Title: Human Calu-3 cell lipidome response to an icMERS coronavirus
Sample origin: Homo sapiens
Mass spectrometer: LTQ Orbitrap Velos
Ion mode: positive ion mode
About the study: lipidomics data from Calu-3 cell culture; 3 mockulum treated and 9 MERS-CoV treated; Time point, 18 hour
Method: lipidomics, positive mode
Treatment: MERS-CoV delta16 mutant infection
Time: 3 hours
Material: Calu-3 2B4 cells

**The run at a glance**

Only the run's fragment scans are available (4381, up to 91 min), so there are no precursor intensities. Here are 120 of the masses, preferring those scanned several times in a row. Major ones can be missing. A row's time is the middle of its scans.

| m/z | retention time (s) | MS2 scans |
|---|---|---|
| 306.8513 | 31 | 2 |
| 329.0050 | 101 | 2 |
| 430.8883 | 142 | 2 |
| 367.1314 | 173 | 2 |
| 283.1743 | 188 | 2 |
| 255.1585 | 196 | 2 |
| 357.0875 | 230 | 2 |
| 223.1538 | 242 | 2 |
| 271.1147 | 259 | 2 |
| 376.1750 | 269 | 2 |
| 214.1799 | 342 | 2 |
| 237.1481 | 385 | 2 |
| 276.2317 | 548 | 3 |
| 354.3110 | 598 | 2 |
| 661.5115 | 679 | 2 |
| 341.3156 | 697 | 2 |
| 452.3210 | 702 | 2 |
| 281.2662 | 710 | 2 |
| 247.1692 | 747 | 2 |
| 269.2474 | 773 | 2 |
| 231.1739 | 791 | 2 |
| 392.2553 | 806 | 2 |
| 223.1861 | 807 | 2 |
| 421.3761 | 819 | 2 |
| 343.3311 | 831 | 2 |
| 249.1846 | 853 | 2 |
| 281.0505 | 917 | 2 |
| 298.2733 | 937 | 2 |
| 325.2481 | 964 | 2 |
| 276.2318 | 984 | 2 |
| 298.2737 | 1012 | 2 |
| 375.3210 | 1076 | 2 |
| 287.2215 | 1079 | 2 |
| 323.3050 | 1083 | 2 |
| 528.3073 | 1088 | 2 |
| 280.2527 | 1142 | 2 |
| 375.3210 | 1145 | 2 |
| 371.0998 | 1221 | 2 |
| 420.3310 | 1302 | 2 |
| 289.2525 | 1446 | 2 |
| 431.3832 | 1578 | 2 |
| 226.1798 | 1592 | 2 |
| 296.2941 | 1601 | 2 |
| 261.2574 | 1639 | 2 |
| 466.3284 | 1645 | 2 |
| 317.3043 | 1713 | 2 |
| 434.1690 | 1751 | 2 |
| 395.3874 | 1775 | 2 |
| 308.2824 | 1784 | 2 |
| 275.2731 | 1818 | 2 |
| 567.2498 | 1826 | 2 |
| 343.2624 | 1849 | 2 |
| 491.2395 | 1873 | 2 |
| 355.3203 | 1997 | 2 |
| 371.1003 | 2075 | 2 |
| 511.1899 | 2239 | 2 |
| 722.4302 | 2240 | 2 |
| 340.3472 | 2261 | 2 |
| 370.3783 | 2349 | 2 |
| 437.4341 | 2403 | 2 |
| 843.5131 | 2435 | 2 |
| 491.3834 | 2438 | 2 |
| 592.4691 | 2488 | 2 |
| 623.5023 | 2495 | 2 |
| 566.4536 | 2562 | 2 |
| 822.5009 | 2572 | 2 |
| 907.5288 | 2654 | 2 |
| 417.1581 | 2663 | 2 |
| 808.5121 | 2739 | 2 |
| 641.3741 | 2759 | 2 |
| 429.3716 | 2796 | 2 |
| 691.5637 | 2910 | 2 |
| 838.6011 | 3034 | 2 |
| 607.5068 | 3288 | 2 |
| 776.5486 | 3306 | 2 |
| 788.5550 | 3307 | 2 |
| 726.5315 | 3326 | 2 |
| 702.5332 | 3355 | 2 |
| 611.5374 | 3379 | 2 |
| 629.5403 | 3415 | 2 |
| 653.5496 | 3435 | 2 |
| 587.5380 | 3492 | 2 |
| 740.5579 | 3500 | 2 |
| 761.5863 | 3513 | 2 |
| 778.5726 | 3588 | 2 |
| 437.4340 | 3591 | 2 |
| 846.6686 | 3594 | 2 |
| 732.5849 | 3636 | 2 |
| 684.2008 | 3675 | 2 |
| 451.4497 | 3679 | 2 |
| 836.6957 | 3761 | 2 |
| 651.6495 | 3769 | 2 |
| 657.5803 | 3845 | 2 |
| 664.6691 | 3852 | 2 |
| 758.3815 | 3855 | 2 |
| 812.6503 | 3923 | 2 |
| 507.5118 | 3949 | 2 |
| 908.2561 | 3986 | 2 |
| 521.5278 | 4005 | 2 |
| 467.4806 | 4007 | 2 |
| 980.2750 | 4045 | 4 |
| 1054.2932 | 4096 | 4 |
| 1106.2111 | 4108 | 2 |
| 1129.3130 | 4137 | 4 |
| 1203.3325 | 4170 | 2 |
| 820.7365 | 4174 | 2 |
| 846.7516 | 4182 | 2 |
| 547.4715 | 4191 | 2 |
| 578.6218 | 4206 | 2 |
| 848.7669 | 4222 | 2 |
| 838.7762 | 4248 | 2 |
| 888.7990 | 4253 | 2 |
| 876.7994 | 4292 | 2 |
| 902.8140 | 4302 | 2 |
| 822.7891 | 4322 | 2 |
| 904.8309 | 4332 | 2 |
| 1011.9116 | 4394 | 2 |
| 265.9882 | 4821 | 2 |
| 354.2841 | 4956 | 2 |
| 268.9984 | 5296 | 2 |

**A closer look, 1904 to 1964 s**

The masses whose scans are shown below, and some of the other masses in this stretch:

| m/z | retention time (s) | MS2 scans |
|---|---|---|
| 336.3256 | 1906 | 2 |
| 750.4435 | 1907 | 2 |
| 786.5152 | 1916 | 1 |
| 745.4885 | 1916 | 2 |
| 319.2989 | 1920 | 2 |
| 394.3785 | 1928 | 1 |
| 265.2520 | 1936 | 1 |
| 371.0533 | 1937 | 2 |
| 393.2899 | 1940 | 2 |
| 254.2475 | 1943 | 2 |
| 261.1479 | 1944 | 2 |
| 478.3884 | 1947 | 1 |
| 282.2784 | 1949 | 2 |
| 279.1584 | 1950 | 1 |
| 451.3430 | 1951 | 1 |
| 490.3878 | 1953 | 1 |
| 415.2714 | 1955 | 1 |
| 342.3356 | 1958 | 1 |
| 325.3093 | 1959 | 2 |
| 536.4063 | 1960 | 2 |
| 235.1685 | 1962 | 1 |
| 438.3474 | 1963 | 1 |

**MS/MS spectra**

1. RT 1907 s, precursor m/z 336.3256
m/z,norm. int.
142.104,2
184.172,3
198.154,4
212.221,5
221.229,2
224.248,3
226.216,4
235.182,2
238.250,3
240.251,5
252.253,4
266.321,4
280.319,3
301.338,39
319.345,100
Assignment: Composition C22H42NO+; not identified further. A better scan would help confirm this. Some main peaks are unassigned, so the spectrum may be mixed.

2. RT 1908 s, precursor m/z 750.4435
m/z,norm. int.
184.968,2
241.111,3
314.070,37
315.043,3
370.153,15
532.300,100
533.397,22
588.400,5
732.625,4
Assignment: Best ion formula, uncertain: C44H61N3NaO6+. A better scan would help confirm this.

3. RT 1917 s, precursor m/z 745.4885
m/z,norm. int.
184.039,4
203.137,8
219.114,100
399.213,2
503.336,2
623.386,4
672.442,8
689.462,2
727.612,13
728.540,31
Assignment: Best ion formula, uncertain: C44H65N4O6+. Another ion of the same compound would help confirm this.

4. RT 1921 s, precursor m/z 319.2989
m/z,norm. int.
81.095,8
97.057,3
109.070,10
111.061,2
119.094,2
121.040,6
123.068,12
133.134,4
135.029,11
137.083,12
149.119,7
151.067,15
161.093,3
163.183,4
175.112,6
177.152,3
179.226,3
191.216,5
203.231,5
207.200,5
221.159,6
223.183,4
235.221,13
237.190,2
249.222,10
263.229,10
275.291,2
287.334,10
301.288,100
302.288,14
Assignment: Best ion formula, uncertain: C22H39O+. (p = 0.78).
Peaks: 301.288 = C22H37+

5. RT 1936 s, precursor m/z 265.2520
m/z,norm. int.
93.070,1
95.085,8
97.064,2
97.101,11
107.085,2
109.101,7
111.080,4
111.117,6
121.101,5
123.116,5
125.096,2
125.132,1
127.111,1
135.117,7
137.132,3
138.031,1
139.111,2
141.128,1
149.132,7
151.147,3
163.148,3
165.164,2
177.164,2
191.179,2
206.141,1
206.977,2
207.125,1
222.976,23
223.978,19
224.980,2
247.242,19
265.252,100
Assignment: Composition C18H33O+; not identified further. (p = 1.00). Likely class: Fatty Acyls.
Peaks: 265.252 = precursor; 247.242 = C18H31+; 191.179 = C14H23+; 177.164 = C13H21+; 165.164 = C12H21+; 163.148 = C12H19+; 151.147 = C11H19+; 149.132 = C11H17+; 141.128 = C9H17O+; 139.111 = C9H15O+; 137.132 = C10H17+; 135.117 = C10H15+; 127.111 = C8H15O+; 125.132 = C9H17+; 125.096 = C8H13O+; 123.116 = C9H15+; 121.101 = C9H13+; 111.117 = C8H15+; 111.080 = C7H11O+; 109.101 = C8H13+; 107.085 = C8H11+; 97.101 = C7H13+; 97.064 = C6H9O+; 95.085 = C7H11+; 93.070 = C7H9+

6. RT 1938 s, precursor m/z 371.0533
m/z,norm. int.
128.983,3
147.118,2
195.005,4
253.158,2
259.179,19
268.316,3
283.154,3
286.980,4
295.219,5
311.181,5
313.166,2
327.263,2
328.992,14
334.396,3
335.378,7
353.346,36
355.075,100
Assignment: Reads as metal adduct ion. A better scan would help confirm this. (p = 0.76)

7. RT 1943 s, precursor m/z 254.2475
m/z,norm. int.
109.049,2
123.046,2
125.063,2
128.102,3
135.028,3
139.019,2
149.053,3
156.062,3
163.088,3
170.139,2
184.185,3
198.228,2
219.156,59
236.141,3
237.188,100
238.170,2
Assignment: Composition C16H32NO+; not identified further. A better scan would help confirm this. Some main peaks are unassigned, so the spectrum may be mixed.

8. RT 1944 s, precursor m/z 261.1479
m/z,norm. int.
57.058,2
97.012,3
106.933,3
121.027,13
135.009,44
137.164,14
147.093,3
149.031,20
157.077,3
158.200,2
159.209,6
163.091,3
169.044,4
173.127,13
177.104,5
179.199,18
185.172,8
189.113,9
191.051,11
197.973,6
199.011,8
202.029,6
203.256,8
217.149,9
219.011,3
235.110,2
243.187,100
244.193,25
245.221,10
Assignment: Best ion formula, uncertain: C16H21O3+. A better scan would help confirm this. Some main peaks are unassigned, so the spectrum may be mixed.

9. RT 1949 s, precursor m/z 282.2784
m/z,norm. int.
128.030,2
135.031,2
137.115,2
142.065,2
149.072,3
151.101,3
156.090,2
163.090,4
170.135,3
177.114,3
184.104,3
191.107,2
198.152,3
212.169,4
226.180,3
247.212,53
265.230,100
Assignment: Best ion formula, uncertain: C18H36NO+. Some main peaks are unassigned, so the spectrum may be mixed.

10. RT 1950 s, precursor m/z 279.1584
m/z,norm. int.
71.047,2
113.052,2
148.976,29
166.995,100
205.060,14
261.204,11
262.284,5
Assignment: Best ion formula, uncertain: C16H23O4+. A better scan would help confirm this. Some main peaks are unassigned, so the spectrum may be mixed.

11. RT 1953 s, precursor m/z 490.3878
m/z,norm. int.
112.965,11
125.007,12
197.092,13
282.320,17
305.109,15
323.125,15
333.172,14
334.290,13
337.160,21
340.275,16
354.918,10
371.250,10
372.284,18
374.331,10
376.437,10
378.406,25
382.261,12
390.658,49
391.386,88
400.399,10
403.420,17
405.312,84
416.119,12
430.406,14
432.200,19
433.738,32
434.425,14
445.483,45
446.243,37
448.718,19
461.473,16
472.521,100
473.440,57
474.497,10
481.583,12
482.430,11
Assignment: Best ion formula, uncertain: C30H52NO4+.

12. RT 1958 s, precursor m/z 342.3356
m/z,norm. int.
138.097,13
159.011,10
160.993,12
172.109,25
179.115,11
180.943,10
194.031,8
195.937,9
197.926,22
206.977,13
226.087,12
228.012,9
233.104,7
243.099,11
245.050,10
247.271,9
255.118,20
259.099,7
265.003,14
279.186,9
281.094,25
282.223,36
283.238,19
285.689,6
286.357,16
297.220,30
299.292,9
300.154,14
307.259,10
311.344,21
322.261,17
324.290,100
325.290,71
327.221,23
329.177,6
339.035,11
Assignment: Best ion formula, uncertain: C21H44NO2+.

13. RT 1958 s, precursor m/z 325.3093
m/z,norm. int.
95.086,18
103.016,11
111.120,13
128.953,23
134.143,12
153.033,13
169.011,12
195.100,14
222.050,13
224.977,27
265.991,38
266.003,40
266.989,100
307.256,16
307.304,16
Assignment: Composition C21H41O2+; not identified further. A better scan would help confirm this.

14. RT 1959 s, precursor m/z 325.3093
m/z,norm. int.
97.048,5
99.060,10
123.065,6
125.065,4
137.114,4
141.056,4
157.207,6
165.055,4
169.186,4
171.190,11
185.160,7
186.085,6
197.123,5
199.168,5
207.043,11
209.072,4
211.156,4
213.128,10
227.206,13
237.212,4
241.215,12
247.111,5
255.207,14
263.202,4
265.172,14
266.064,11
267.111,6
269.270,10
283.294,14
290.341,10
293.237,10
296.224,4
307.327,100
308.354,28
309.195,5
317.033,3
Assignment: Composition C21H41O2+; not identified further. A better scan would help confirm this. Some main peaks are unassigned, so the spectrum may be mixed.

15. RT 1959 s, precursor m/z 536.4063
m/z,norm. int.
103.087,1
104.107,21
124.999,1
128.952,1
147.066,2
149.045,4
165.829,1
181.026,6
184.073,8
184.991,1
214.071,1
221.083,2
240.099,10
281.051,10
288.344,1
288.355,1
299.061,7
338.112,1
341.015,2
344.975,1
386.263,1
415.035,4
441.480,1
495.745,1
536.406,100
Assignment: Small ions: 147.066 C7H7N4+, 104.107 C5H14NO+. Often a marker: 104.107 (choline); isomers are possible. No confident formula. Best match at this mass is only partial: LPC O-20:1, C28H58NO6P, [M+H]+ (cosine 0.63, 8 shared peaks).

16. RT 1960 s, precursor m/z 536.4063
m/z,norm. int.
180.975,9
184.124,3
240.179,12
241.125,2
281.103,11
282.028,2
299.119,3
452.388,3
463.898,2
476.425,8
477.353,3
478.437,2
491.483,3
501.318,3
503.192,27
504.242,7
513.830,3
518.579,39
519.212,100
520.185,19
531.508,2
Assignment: Composition C28H59NO6P+; not identified further. A better scan would help confirm this.

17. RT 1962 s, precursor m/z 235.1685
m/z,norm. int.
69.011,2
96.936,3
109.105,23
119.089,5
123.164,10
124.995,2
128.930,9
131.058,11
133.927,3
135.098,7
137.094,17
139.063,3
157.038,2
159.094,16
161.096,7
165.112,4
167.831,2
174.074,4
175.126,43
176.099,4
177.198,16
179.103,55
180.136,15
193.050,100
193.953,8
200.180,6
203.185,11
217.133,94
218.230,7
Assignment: Best ion formula, uncertain: C15H23O2+. A better scan would help confirm this. Some main peaks are unassigned, so the spectrum may be mixed.

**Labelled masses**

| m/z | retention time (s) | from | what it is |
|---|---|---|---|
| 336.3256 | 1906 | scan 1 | probably C22H42NO+ (the spectrum may be mixed) |
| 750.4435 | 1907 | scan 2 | tentatively C44H61N3NaO6+ |
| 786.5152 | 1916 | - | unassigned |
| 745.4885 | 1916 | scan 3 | tentatively C44H65N4O6+ |
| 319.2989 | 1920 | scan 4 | tentatively C22H39O+ |
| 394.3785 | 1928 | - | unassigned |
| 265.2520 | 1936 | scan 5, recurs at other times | C18H33O+ (perhaps background, or a peak's tail) |
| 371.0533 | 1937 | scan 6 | probably a metal adduct ion |
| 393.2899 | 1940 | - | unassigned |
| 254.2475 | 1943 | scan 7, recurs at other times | probably C16H32NO+ (the spectrum may be mixed) (perhaps background, or a peak's tail) |
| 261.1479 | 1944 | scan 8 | tentatively C16H21O3+ (the spectrum may be mixed) |
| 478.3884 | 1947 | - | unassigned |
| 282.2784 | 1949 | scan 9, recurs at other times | tentatively C18H36NO+ (the spectrum may be mixed) (perhaps background, or a peak's tail) |
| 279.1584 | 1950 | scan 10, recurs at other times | tentatively C16H23O4+ (the spectrum may be mixed) (perhaps background, or a peak's tail) |
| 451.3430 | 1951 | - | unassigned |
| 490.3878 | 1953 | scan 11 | tentatively C30H52NO4+ |
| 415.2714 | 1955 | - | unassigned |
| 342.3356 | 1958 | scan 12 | tentatively C21H44NO2+ |
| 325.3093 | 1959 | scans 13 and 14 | probably C21H41O2+ |
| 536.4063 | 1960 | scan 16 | probably C28H59NO6P+ |
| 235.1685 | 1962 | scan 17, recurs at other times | tentatively C15H23O2+ (the spectrum may be mixed) (perhaps background, or a peak's tail) |
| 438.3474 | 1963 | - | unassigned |